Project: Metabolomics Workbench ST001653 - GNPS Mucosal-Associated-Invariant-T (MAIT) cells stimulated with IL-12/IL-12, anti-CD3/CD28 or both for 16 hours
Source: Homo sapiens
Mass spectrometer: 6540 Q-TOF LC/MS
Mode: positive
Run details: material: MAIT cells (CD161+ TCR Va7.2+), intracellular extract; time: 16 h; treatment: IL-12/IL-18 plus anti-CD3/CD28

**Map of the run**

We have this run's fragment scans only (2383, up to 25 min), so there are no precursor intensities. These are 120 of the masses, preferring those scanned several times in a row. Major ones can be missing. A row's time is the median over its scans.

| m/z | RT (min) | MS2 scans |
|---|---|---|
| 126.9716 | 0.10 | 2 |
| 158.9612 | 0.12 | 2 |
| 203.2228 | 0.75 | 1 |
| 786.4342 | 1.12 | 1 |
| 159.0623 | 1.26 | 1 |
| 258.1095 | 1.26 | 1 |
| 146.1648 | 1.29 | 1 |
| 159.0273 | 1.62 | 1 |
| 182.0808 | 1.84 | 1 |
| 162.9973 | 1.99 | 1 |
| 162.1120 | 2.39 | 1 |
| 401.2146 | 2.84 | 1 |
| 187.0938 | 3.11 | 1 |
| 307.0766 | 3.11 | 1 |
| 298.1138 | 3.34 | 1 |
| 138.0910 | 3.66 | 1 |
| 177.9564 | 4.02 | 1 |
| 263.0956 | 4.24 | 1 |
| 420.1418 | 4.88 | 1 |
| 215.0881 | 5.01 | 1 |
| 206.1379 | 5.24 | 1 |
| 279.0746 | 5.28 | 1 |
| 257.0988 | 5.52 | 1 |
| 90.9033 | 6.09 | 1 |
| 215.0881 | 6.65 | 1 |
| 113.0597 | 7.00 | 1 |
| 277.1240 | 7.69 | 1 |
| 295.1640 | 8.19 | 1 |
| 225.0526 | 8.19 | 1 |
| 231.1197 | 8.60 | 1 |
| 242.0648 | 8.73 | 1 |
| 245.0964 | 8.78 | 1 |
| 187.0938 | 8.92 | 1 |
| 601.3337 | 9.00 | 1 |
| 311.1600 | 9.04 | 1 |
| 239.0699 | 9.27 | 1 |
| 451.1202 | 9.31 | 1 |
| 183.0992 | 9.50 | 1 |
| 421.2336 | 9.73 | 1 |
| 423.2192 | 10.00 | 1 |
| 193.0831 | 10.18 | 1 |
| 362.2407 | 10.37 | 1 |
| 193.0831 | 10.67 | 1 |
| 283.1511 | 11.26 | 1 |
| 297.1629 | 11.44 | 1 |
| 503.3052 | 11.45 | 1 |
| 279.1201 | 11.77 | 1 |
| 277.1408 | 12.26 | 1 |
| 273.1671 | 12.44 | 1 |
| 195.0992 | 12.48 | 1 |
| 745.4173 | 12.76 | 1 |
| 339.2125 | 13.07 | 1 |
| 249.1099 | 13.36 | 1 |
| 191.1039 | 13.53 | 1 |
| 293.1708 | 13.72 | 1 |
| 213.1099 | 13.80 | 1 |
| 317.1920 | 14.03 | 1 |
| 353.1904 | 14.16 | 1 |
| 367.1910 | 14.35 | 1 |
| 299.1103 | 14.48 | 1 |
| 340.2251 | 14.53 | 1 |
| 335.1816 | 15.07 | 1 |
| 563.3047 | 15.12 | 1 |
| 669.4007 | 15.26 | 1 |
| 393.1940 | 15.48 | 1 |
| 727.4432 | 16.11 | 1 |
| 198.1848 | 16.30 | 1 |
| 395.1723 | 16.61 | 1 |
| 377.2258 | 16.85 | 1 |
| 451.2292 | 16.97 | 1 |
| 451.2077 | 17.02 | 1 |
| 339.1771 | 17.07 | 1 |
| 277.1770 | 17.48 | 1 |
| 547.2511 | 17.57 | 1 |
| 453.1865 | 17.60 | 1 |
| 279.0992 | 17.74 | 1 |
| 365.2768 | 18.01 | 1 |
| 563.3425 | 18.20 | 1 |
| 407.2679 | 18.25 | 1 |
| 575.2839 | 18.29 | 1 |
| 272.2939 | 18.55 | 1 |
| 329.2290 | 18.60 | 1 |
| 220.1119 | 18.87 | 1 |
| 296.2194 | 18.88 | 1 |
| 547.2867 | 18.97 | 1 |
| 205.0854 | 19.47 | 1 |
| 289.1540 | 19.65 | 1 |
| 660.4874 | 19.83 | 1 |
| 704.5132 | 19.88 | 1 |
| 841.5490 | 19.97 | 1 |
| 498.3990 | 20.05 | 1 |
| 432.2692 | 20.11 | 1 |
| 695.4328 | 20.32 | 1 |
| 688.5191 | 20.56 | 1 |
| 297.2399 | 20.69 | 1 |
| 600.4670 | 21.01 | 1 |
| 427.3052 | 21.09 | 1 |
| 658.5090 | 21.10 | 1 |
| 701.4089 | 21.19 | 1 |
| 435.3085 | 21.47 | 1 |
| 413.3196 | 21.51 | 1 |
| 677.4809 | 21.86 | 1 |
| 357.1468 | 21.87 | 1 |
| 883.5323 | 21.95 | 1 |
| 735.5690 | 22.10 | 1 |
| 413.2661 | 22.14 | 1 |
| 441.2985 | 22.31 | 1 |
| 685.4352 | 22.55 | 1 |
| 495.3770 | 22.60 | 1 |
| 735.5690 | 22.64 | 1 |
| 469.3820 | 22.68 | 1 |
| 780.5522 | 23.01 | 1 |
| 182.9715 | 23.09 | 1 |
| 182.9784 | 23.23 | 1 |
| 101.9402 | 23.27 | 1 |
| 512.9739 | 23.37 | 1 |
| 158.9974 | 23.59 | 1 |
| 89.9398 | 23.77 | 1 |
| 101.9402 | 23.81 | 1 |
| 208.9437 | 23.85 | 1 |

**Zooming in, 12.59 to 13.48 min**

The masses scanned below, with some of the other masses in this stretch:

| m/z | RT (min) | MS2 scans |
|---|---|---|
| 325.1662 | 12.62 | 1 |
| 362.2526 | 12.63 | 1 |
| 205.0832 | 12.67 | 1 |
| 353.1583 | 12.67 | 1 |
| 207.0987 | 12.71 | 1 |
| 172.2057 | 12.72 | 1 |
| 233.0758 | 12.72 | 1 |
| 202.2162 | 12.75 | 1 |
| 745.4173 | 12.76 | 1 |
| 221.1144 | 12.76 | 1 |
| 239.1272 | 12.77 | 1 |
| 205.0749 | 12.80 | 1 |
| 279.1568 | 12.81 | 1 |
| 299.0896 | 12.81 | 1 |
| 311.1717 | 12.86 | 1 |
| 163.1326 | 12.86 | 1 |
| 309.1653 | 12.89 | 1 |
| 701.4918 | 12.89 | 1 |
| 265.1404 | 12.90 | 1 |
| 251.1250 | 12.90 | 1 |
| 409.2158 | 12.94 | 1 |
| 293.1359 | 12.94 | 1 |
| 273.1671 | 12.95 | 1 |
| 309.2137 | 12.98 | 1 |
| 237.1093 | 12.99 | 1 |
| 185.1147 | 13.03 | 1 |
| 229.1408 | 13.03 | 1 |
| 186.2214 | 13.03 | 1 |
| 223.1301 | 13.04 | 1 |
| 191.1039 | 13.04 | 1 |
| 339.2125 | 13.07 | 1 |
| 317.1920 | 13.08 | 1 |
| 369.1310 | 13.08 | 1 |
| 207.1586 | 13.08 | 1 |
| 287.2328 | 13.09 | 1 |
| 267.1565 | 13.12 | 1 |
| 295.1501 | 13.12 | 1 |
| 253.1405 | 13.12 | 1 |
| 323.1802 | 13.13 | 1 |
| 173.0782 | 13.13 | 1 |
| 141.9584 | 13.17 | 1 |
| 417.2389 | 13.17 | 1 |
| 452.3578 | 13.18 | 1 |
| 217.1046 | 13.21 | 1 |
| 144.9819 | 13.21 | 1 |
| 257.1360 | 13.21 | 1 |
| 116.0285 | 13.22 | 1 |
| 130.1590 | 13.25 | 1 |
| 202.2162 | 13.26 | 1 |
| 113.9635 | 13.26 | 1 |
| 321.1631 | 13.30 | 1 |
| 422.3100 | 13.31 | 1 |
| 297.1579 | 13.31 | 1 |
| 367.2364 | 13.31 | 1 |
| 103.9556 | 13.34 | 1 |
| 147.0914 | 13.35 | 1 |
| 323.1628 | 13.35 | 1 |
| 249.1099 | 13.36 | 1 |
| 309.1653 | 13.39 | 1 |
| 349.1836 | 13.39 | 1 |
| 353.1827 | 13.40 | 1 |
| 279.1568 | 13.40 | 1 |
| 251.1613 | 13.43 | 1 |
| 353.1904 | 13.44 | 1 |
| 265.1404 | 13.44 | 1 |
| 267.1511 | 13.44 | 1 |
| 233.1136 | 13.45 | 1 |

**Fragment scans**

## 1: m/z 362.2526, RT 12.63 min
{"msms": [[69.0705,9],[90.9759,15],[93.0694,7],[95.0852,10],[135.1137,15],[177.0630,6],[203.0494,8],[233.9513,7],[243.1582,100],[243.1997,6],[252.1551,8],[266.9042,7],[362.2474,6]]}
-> Low-mass fragments fit 95.0852 C7H11+, 93.0694 C7H9+, 69.0705 C5H9+. Ranked ion formulas (unconfirmed): C18H36NO6+, score 0.45. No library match.

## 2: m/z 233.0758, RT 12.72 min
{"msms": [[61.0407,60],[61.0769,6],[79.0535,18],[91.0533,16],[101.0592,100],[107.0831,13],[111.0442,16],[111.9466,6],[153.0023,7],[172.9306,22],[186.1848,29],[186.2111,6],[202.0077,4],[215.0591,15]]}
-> Low-mass fragments fit 91.0533 C7H7+, 79.0535 C6H7+. Possible markers: 91.0533 (benzyl or tropylium). No formula scored well. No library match.

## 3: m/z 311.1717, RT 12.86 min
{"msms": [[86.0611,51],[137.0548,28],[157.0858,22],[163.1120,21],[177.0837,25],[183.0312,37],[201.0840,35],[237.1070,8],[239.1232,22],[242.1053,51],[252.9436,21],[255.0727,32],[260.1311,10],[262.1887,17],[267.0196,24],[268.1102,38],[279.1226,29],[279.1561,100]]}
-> Low-mass fragments fit 163.1120 C11H15O+. No formula scored well. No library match.

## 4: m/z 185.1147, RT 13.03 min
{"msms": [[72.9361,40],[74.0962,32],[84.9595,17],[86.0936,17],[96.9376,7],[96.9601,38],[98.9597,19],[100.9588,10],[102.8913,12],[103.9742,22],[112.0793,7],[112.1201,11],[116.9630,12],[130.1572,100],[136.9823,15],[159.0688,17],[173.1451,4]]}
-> Tentative composition C8H18NaO3+. This ion alone may not settle the call. Much of the strong signal is not assigned to this ion.

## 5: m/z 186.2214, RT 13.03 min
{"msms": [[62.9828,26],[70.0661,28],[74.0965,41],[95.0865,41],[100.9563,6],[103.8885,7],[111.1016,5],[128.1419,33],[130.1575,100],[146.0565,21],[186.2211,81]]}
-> The ion is C12H28N+.

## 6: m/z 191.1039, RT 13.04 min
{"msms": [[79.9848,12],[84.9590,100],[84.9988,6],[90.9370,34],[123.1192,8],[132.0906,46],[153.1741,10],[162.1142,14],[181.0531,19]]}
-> Tentative composition C10H16NaO2+. A better scan would help confirm this. Much of the strong signal is not assigned to this ion.

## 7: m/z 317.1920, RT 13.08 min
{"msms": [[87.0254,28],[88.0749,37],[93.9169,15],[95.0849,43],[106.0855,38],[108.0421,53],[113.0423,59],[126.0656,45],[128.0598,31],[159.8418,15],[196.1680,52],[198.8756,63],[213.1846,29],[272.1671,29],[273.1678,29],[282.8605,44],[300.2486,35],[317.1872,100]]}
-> Low-mass fragments fit 126.0656 C5H8N3O+, 106.0855 C4H12NO2+, 95.0849 C7H11+, 88.0749 C4H10NO+. No formula scored well. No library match.

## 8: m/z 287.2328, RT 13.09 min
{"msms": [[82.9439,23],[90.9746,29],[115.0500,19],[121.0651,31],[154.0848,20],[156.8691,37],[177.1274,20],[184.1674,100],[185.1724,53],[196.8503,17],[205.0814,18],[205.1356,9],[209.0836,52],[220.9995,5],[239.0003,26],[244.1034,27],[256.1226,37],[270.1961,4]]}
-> Low-mass fragments fit 115.0500 C4H7N2O2+. No formula scored well. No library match.

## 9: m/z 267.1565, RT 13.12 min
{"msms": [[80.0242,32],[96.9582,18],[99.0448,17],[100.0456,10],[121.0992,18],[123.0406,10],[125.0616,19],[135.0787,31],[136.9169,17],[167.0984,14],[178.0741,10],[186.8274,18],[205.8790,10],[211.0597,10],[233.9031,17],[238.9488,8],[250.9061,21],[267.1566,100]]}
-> Losses from the precursor: C6H10O4 to 121.0992. Low-mass fragments fit 99.0448 C5H7O2+. No formula scored well. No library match.

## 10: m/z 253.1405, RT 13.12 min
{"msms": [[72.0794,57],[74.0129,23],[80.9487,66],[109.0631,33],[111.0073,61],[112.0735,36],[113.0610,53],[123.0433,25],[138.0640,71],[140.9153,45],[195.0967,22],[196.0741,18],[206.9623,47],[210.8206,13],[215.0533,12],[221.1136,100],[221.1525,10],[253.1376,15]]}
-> Tentative composition C12H22NaO4+.

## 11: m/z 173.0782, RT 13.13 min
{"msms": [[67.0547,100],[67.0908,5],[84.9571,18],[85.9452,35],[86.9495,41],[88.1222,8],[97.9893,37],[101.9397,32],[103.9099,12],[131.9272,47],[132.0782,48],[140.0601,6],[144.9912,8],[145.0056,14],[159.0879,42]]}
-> Likely inorganic or metal-containing ion. A better scan would help confirm this.

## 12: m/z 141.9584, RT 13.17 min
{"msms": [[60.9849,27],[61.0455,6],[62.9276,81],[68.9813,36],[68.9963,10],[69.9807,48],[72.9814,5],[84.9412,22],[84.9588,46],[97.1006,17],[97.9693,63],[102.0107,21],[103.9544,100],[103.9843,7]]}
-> Likely inorganic or metal-containing ion.

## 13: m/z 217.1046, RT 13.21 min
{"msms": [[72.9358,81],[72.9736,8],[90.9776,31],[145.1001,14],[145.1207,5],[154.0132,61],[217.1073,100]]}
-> Low-mass fragments fit 145.1001 C11H13+. No formula scored well. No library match.

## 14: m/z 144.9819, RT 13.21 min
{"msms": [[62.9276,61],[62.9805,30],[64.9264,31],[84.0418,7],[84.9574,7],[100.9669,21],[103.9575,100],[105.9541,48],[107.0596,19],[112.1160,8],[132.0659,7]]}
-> Likely inorganic or metal-containing ion.

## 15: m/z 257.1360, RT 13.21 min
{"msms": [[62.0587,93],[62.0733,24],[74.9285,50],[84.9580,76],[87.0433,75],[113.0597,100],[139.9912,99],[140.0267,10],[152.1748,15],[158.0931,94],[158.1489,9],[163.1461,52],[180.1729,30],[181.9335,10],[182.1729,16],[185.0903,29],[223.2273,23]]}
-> Low-mass fragments fit 87.0433 C4H7O2+. No formula scored well. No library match.

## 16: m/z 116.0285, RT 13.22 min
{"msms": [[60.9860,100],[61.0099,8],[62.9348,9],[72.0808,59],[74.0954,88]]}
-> No formula scored well. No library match.

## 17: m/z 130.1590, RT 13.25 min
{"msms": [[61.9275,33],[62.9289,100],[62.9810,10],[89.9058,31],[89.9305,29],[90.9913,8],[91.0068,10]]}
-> The ion is C8H20N+. Much of the strong signal is not assigned to this ion.

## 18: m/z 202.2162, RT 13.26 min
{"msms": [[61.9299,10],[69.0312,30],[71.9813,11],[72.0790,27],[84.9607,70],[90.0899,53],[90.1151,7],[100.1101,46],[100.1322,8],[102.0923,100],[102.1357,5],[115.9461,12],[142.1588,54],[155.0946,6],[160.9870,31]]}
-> Likely formula C12H27NO ([M+H]+, ion C12H28NO+).

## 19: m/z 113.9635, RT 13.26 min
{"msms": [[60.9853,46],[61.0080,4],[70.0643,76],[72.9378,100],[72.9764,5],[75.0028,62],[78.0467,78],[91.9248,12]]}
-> Likely inorganic or metal-containing ion.

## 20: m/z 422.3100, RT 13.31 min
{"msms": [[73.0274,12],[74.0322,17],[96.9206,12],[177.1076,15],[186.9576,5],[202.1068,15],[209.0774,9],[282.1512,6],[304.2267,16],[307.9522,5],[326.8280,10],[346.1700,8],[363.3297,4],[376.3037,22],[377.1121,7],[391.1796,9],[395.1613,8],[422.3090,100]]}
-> Losses from the precursor: CH2O2 to 376.3037. Low-mass fragments fit 73.0274 C3H5O2+. No formula scored well. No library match.

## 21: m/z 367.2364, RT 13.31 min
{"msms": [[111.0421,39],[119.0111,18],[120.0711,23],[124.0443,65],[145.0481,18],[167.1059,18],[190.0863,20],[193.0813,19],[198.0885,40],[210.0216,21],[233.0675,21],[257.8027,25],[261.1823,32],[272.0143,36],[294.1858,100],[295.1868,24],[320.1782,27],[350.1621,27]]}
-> Tentatively 2-Benzyl-2-dimethylamino-1-(4-morpholinophenyl)-1-butanone, CCC(Cc1ccccc1)(C(=O)c1ccc(N2CCOCC2)cc1)N(C)C or a related isomer (C23H30N2O2, [M+H]+). Much of the strong signal is not assigned to this ion.

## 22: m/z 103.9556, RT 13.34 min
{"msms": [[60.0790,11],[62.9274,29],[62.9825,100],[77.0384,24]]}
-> Likely inorganic or metal-containing ion.

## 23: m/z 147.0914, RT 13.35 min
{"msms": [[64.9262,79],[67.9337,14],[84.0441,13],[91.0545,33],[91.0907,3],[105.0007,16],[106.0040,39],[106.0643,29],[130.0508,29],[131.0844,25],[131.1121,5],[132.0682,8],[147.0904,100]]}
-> Tentative composition C9H11N2+. A better scan would help confirm this. Much of the strong signal is not assigned to this ion.

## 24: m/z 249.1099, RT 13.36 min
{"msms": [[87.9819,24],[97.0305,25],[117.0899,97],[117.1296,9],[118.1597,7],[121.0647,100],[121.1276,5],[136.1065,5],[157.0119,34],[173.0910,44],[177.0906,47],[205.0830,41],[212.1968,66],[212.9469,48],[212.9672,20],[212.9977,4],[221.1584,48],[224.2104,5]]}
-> Tentative composition C12H18NaO4+. A better scan would help confirm this. Much of the strong signal is not assigned to this ion.

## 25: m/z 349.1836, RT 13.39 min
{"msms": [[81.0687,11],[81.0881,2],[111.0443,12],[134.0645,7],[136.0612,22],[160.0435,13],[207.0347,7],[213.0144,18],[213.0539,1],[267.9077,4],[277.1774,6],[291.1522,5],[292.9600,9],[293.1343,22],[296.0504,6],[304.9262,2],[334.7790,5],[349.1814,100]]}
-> Low-mass fragments fit 111.0443 C6H7O2+. No formula scored well. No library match.

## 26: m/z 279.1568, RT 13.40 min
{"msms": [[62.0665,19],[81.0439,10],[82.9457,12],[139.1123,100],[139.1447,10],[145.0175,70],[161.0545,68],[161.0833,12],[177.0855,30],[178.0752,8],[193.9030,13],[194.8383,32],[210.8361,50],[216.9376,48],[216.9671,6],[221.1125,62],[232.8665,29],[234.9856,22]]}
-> Low-mass fragments fit 139.1123 C9H15O+, 81.0439 C4H5N2+. No formula scored well. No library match.

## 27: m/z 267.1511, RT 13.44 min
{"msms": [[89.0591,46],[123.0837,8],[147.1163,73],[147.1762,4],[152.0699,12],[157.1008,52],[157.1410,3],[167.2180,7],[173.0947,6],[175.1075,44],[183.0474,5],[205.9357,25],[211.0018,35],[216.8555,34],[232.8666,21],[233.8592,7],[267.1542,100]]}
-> Low-mass fragments fit 147.1163 C11H15+. No formula scored well. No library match.

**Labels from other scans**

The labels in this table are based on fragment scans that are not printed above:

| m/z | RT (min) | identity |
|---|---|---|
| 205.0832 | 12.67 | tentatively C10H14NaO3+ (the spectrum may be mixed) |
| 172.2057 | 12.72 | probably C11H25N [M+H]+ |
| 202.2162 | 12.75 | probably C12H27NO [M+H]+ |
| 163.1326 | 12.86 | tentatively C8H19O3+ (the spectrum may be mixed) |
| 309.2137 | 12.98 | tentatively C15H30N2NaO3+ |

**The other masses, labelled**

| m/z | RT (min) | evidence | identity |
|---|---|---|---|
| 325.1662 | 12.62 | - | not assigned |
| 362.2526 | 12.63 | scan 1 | not assigned |
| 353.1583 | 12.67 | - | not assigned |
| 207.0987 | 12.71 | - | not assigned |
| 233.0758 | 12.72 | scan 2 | not assigned |
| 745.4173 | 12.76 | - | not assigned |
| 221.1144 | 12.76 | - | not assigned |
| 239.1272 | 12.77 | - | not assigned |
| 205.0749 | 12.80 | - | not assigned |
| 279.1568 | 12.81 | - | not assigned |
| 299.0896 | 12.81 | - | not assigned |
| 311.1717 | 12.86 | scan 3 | not assigned |
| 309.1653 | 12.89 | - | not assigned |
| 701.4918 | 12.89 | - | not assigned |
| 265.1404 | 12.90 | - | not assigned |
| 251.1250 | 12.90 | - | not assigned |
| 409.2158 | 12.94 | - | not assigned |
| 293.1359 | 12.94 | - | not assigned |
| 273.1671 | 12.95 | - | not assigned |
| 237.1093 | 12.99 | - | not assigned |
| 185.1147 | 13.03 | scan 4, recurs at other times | tentatively C8H18NaO3+ (the spectrum may be mixed) (perhaps background, or a peak's tail) |
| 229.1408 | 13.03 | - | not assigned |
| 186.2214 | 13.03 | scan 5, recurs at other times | probably C12H28N+ (perhaps background, or a peak's tail) |
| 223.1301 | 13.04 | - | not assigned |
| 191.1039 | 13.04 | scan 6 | tentatively C10H16NaO2+ (the spectrum may be mixed) |
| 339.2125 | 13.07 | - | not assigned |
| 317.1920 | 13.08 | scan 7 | not assigned |
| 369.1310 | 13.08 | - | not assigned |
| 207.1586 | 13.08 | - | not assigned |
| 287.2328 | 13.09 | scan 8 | not assigned |
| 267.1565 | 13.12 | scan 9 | not assigned |
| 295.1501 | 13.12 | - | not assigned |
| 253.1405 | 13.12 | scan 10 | tentatively C12H22NaO4+ |
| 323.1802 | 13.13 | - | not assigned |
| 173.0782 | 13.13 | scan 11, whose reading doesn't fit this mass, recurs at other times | not assigned (perhaps background, or a peak's tail) |
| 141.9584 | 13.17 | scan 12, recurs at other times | probably an inorganic or metal-containing ion (perhaps background, or a peak's tail) |
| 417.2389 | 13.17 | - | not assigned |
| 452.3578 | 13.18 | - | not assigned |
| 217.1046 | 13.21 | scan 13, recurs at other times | not assigned (perhaps background, or a peak's tail) |
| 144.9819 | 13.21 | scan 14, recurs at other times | probably an inorganic or metal-containing ion (perhaps background, or a peak's tail) |
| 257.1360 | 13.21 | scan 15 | not assigned |
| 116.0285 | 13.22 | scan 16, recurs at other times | not assigned (perhaps background, or a peak's tail) |
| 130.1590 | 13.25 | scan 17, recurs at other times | probably C8H20N+ (the spectrum may be mixed) (perhaps background, or a peak's tail) |
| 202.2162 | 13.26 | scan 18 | probably C12H27NO [M+H]+ |
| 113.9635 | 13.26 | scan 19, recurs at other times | probably an inorganic or metal-containing ion (perhaps background, or a peak's tail) |
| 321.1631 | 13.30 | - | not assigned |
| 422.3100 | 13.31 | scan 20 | not assigned |
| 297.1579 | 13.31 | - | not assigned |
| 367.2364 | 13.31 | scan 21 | tentatively 2-Benzyl-2-dimethylamino-1-(4-morpholinophenyl)-1-butanone or an isomer, C23H30N2O2 [M+H]+ (the spectrum may be mixed), usually a lab contaminant |
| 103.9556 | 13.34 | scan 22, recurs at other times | probably an inorganic or metal-containing ion (perhaps background, or a peak's tail) |
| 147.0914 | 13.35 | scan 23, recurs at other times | tentatively C9H11N2+ (the spectrum may be mixed) (perhaps background, or a peak's tail) |
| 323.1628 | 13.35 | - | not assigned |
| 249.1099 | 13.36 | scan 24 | tentatively C12H18NaO4+ (the spectrum may be mixed) |
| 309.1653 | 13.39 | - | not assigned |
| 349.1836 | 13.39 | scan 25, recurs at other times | not assigned (perhaps background, or a peak's tail) |
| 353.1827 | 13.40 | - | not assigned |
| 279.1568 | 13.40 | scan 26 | not assigned |
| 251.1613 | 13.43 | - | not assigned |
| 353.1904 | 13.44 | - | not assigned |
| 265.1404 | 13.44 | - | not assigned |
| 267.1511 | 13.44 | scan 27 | not assigned |
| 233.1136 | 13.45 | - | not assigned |